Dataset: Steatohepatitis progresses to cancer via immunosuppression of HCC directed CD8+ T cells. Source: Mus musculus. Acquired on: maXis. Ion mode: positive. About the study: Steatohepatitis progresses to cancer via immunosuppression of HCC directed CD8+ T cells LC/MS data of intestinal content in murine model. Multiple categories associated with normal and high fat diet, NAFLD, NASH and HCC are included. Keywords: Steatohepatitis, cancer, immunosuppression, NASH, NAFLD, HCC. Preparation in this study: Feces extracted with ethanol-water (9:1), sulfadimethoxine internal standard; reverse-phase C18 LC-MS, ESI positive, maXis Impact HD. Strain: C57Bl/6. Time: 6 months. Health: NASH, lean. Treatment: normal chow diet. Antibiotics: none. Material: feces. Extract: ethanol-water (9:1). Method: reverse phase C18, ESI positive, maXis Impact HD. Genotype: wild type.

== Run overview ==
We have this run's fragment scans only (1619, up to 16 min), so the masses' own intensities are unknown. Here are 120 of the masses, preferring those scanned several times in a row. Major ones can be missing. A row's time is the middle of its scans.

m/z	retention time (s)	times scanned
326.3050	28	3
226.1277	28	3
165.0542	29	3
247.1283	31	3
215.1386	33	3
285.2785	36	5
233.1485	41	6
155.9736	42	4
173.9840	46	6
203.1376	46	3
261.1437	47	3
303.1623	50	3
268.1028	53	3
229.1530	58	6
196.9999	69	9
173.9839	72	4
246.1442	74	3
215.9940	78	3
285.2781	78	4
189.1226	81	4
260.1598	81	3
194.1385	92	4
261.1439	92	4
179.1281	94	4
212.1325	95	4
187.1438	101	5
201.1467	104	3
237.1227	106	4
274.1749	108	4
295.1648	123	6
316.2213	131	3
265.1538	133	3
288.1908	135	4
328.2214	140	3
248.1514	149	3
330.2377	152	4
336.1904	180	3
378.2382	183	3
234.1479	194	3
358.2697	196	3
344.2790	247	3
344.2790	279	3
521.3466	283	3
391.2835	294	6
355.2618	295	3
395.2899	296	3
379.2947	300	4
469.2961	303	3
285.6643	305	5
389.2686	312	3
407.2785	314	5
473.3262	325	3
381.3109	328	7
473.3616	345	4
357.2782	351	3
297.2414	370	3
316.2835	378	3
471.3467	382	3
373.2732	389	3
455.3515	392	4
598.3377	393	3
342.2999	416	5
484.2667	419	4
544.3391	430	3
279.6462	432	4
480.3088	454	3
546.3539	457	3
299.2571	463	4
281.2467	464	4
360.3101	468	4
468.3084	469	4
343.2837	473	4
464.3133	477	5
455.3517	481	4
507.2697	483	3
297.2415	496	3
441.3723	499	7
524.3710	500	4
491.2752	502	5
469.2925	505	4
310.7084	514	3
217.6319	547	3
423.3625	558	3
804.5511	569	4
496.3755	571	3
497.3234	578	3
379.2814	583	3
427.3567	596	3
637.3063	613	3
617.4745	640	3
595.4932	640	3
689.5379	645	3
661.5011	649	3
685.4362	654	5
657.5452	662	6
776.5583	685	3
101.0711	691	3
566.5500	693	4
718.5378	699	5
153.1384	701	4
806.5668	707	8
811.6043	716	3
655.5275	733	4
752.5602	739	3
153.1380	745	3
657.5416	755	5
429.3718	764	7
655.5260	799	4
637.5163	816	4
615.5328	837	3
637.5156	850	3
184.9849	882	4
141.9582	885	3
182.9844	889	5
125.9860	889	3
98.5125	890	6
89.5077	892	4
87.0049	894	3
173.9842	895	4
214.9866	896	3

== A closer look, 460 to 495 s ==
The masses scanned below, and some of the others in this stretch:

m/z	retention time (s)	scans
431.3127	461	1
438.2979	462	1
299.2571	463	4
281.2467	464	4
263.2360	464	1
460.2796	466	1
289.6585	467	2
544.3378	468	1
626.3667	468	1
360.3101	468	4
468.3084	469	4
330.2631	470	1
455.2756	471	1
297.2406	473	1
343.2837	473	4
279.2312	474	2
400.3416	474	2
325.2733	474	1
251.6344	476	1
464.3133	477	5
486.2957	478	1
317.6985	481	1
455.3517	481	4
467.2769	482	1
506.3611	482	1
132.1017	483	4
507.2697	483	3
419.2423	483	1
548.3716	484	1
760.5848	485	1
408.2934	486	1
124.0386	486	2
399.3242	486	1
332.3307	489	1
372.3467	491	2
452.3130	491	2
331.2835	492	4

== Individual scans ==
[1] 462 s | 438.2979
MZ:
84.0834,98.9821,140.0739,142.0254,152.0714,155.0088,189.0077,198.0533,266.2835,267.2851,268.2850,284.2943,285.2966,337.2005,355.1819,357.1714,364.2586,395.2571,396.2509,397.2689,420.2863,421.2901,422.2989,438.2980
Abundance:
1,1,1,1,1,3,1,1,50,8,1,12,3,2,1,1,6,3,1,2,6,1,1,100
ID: [M+H]+ of C21H44NO6P. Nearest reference: LPE O-16:1; the fit is partial.
Fragment ions: m/z 438.2980 C21H45NO6P+ (precursor); m/z 420.2863 C21H43NO5P+ (H2O lost); m/z 364.2586 C18H39NO4P+ (C3H6O2 lost); m/z 284.2943 C18H38NO+ (C3H7O5P lost); m/z 266.2835 C18H36N+ (C3H9O6P lost); m/z 142.0254 C2H9NO4P+

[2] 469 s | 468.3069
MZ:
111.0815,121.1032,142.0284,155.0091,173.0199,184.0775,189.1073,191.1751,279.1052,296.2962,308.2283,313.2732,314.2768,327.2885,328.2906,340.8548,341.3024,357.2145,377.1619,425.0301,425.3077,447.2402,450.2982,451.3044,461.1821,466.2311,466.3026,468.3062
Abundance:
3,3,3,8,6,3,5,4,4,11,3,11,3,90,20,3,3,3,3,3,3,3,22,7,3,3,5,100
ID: LPE 17:0, C22H46NO7P, [M+H]+; lysophosphatidylethanolamine by its class-specific fragments. Branching and the place of the chain on the backbone are not determined.
Fragment ions: m/z 450.2982 C22H45NO6P+ (H2O lost); m/z 327.2885 C20H39O3+ (C2H8NO4P lost); m/z 313.2732 C19H37O3+ (C3H10NO4P lost); m/z 173.0199 C3H10O6P+; m/z 155.0091 C3H8O5P+

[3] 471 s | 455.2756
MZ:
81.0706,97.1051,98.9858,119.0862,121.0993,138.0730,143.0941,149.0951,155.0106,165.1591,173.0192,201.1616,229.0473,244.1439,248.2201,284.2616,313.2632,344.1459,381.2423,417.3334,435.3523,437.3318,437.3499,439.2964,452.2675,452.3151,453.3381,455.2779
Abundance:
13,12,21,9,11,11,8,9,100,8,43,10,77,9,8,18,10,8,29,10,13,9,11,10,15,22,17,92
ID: Tentative composition C21H44O8P+. This scan alone may not settle the call.

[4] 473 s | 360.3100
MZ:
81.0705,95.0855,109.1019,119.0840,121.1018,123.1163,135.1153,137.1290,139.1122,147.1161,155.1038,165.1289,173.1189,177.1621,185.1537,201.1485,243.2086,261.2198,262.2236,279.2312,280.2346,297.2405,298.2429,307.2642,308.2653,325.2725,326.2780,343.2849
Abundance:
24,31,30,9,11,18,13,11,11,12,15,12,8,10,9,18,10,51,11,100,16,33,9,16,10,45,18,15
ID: Ion C20H42NO4+, likely [M+NH4]+ of C20H38O4; structure open.
Fragment ions: m/z 343.2849 C20H39O4+ (NH3 lost); m/z 325.2725 C20H37O3+ (H2O + NH3 lost); m/z 307.2642 C20H35O2+ (2 H2O + NH3 lost); m/z 297.2405 C18H33O3+; m/z 279.2312 C18H31O2+; m/z 261.2198 C18H29O+; m/z 243.2086 C18H27+; m/z 201.1485 C11H21O3+ (C9H21NO lost); m/z 185.1537 C11H21O2+ (C9H21NO2 lost); m/z 177.1621 C13H21+; m/z 147.1161 C11H15+; m/z 139.1122 C9H15O+; m/z 123.1163 C9H15+; m/z 121.1018 C9H13+; m/z 109.1019 C8H13+; m/z 95.0855 C7H11+; m/z 81.0705 C6H9+

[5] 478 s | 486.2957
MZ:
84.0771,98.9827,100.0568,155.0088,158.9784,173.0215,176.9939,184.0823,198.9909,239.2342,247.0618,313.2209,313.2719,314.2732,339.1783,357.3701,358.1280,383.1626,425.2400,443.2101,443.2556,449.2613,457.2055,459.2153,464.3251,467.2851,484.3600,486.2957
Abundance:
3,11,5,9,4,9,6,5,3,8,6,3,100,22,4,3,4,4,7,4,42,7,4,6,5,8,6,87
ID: A weak lead: LPE O-18:2, C23H46NO6P, [M+Na]+. This scan alone may not settle the call.
Fragment ions: m/z 486.2957 C23H46NNaO6P+ (precursor); m/z 425.2400 C21H39NaO5P+ (C2H7NO lost); m/z 313.2719 C19H37O3+ (C4H9NNaO3P lost)

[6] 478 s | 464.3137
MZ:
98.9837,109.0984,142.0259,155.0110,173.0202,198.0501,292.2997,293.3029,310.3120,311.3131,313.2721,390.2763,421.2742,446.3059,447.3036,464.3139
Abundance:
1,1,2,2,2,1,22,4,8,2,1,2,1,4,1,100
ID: Appears at about the same time as scan 5, and together they fit one molecule, C23H46NO6P, as [M+Na]+ there and [M+H]+ here. A weak lead: LPE O-18:2, C23H46NO6P, [M+H]+.
Fragment ions: m/z 464.3139 C23H47NO6P+ (precursor); m/z 390.2763 C20H41NO4P+ (C3H6O2 lost); m/z 313.2721 C19H37O3+ (C4H10NO3P lost); m/z 292.2997 C20H38N+ (C3H9O6P lost); m/z 173.0202 C3H10O6P+; m/z 155.0110 C3H8O5P+; m/z 142.0259 C2H9NO4P+; m/z 98.9837 H4O4P+

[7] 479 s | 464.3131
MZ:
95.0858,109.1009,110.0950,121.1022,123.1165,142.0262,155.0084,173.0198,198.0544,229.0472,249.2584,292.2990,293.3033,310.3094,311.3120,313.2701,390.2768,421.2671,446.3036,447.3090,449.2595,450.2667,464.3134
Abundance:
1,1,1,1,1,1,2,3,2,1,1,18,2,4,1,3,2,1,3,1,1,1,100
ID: Elutes with scan 5, and together they fit one molecule, C23H46NO6P, as [M+Na]+ there and [M+H]+ here. A weak lead: LPE O-18:2, C23H46NO6P, [M+H]+.
Fragment ions: m/z 464.3134 C23H47NO6P+ (precursor); m/z 446.3036 C23H45NO5P+ (H2O lost); m/z 390.2768 C20H41NO4P+ (C3H6O2 lost); m/z 310.3094 C20H40NO+ (C3H7O5P lost); m/z 292.2990 C20H38N+ (C3H9O6P lost); m/z 173.0198 C3H10O6P+; m/z 142.0262 C2H9NO4P+; m/z 123.1165 C9H15+; m/z 109.1009 C8H13+

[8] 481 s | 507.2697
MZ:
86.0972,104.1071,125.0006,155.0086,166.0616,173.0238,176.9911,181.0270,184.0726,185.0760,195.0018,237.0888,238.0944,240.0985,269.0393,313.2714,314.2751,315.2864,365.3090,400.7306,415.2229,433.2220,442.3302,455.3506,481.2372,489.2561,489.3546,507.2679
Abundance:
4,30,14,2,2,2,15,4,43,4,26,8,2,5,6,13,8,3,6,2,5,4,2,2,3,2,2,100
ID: By mass alone: 104.1071 C5H14NO+, 86.0972 C5H12N+. No confident formula. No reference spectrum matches.

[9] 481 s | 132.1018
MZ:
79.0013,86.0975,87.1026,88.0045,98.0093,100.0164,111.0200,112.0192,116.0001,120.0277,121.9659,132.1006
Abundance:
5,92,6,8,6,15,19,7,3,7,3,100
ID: The ion is C6H14NO2+. This scan alone may not settle the call.

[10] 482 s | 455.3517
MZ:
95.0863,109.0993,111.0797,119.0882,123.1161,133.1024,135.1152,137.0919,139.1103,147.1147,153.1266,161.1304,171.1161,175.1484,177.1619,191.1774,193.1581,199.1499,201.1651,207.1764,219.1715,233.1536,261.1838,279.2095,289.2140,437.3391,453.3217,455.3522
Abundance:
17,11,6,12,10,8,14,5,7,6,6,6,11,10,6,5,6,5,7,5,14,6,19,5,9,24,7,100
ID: Tentative composition C30H47O3+. This scan alone may not settle the call.

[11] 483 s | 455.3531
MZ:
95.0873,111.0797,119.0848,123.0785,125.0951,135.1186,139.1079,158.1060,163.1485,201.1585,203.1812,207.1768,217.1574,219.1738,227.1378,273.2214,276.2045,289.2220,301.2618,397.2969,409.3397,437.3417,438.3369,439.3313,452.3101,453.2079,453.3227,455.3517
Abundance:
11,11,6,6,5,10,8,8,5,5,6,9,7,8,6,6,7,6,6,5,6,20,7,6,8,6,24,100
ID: Tentative composition C30H47O3+.

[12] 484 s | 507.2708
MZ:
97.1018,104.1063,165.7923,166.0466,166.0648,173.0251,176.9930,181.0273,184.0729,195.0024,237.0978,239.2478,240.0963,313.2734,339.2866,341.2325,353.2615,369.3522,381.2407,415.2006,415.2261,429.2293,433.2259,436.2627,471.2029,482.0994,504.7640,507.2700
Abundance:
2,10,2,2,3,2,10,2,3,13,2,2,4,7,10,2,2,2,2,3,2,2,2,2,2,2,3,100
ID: Probably LPG 16:0, C22H45O9P, as [M+Na]+. This scan alone may not settle the call.
Fragment ions: m/z 507.2700 C22H45NaO9P+ (precursor); m/z 415.2261 C21H36O6P+; m/z 381.2407 C18H38O6P+ (C4H7NaO3 lost); m/z 341.2325 C19H33O5+; m/z 313.2734 C19H37O3+ (C3H8NaO6P lost); m/z 195.0024 C3H9NaO6P+; m/z 176.9930 C3H7NaO5P+; m/z 97.1018 C7H13+

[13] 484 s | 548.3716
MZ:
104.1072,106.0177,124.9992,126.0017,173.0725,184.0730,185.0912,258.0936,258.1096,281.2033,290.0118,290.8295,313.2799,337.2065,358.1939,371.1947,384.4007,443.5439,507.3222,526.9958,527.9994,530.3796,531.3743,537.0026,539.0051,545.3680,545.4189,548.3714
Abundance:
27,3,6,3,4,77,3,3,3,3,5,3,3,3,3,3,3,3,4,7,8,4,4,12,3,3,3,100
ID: Fragments are those of a lysophosphatidylcholine. Mass fits LPC 20:2, C28H54NO7P, as [M+H]+.
Fragment ions: m/z 548.3714 C28H55NO7P+ (precursor); m/z 258.1096 C8H21NO6P+; m/z 184.0730 C5H15NO4P+; m/z 124.9992 C2H6O4P+; m/z 104.1072 C5H14NO+

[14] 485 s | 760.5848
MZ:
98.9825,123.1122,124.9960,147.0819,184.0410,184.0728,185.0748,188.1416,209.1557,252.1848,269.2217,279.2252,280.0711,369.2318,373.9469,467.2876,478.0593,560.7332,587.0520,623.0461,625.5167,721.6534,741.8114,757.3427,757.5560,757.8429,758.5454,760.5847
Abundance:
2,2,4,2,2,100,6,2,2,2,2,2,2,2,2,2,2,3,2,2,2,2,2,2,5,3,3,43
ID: Fragments are those of a phosphatidylcholine. Mass fits PC 34:1, C42H82NO8P, as [M+H]+.
Fragment ions: m/z 760.5847 C42H83NO8P+ (precursor); m/z 184.0728 C5H15NO4P+

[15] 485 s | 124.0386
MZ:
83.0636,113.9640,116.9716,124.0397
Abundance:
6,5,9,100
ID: Tentative composition C6H6NO2+. This scan alone may not settle the call.

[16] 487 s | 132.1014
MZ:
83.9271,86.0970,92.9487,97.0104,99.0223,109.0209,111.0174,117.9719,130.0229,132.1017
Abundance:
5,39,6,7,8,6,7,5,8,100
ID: [M+H]+ of C6H13NO2; a weak lead is Leucine, CC(C)CC(N)C(=O)O or something close to it.

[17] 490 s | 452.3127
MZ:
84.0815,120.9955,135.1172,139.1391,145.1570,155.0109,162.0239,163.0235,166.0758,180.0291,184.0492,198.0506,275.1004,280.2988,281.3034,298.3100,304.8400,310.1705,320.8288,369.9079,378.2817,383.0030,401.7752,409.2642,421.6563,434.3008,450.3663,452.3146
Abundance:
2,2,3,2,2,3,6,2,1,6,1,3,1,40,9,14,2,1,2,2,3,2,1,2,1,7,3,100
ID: Tentative composition C22H47NO6P+.
Fragment ions: m/z 452.3146 C22H47NO6P+ (precursor); m/z 434.3008 C22H45NO5P+ (H2O lost); m/z 298.3100 C19H40NO+ (C3H7O5P lost); m/z 280.2988 C19H38N+ (C3H9O6P lost); m/z 155.0109 C3H8O5P+; m/z 135.1172 C10H15+; m/z 84.0815 C5H10N+

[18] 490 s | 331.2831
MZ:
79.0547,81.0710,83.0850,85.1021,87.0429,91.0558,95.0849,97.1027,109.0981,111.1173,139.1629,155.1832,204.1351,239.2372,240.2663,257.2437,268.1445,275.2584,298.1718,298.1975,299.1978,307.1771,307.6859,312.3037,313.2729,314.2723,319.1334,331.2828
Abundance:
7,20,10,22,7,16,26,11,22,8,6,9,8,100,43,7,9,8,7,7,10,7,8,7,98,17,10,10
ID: Ion C19H39O4+, likely [M+H]+ of C19H38O4; structure open.
Fragment ions: m/z 331.2828 C19H39O4+ (precursor); m/z 313.2729 C19H37O3+ (H2O lost); m/z 275.2584 C16H35O3+ (C3H4O lost); m/z 239.2372 C16H31O+ (C3H8O3 lost); m/z 111.1173 C8H15+; m/z 95.0849 C7H11+; m/z 87.0429 C4H7O2+; m/z 85.1021 C6H13+; m/z 83.0850 C6H11+; m/z 79.0547 C6H7+

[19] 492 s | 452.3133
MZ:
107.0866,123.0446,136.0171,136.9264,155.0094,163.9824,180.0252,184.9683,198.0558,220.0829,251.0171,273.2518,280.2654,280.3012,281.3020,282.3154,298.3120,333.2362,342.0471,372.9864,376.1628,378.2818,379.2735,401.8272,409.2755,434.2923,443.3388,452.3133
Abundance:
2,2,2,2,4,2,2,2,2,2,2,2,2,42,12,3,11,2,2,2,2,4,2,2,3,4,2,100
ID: Probably LPE O-17:1, C22H46NO6P, as [M+H]+.
Fragment ions: m/z 452.3133 C22H47NO6P+ (precursor); m/z 282.3154 C19H40N+ (C3H7O6P lost); m/z 280.3012 C19H38N+ (C3H9O6P lost); m/z 155.0094 C3H8O5P+; m/z 123.0446 C7H7O2+

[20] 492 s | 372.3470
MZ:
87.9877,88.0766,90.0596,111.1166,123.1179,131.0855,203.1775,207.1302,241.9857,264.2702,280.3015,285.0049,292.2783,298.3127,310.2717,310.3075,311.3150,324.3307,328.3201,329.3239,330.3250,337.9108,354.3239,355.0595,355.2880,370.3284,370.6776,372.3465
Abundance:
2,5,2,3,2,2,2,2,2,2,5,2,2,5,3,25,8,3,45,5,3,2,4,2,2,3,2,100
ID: The ion is C22H46NO3+. This scan alone may not settle the call.

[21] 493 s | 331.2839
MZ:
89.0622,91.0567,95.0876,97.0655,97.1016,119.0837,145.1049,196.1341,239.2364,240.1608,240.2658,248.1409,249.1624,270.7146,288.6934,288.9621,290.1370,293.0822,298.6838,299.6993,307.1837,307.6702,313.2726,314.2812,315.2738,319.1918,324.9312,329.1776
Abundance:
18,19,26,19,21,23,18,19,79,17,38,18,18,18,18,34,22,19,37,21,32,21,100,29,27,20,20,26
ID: A weak lead: MG 16:0, C19H38O4, [M+H]+. Much of the strong signal is not assigned to this ion.

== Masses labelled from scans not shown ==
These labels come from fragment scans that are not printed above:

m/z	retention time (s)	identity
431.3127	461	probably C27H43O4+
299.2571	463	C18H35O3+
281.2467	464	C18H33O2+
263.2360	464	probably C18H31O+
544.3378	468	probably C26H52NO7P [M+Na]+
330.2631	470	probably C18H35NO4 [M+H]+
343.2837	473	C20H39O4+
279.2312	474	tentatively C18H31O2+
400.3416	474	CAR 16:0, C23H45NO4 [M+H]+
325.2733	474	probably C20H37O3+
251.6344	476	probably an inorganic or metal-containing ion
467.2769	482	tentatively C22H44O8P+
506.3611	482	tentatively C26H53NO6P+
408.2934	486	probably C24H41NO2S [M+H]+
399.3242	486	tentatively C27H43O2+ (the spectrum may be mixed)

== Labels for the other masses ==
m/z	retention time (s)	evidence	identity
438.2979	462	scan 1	tentatively LPE O-16:1 or an isomer, C21H44NO6P [M+H]+
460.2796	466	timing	probably [M+Na]+ of the molecule that gives 438.2979 (tentatively LPE O-16:1 or an isomer)
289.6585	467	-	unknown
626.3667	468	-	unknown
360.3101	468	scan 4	probably C20H38O4 [M+NH4]+
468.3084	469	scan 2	LPE 17:0, C22H46NO7P [M+H]+
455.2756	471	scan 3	tentatively C21H44O8P+
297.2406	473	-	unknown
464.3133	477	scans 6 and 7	tentatively LPE O-18:2, C23H46NO6P [M+H]+
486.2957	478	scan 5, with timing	probably [M+Na]+ of the molecule that gives 464.3133 (tentatively LPE O-18:2)
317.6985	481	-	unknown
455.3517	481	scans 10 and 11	tentatively C30H47O3+
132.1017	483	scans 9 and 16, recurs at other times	tentatively Leucine or an isomer, C6H13NO2 [M+H]+ (perhaps background, or a peak's tail)
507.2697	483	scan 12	likely LPG 16:0, C22H45O9P [M+Na]+
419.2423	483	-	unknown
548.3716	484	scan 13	LPC 20:2, C28H54NO7P [M+H]+
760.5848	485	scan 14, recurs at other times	PC 34:1, C42H82NO8P [M+H]+ (perhaps background, or a peak's tail)
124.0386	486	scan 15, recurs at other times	tentatively C6H6NO2+ (perhaps background, or a peak's tail)
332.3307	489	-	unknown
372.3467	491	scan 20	probably C22H46NO3+
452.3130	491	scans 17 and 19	likely LPE O-17:1, C22H46NO6P [M+H]+
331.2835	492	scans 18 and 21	tentatively MG 16:0, C19H38O4 [M+H]+ (the spectrum may be mixed)

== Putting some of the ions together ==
- At 462 s, 2 masses probably come from one molecule, tentatively LPE O-16:1 or an isomer (C21H44NO6P): 438.2979 [M+H]+ and 460.2796 [M+Na]+.
- At 477 s, 2 masses probably come from one molecule, tentatively LPE O-18:2 (C23H46NO6P): 464.3133 [M+H]+ and 486.2957 [M+Na]+.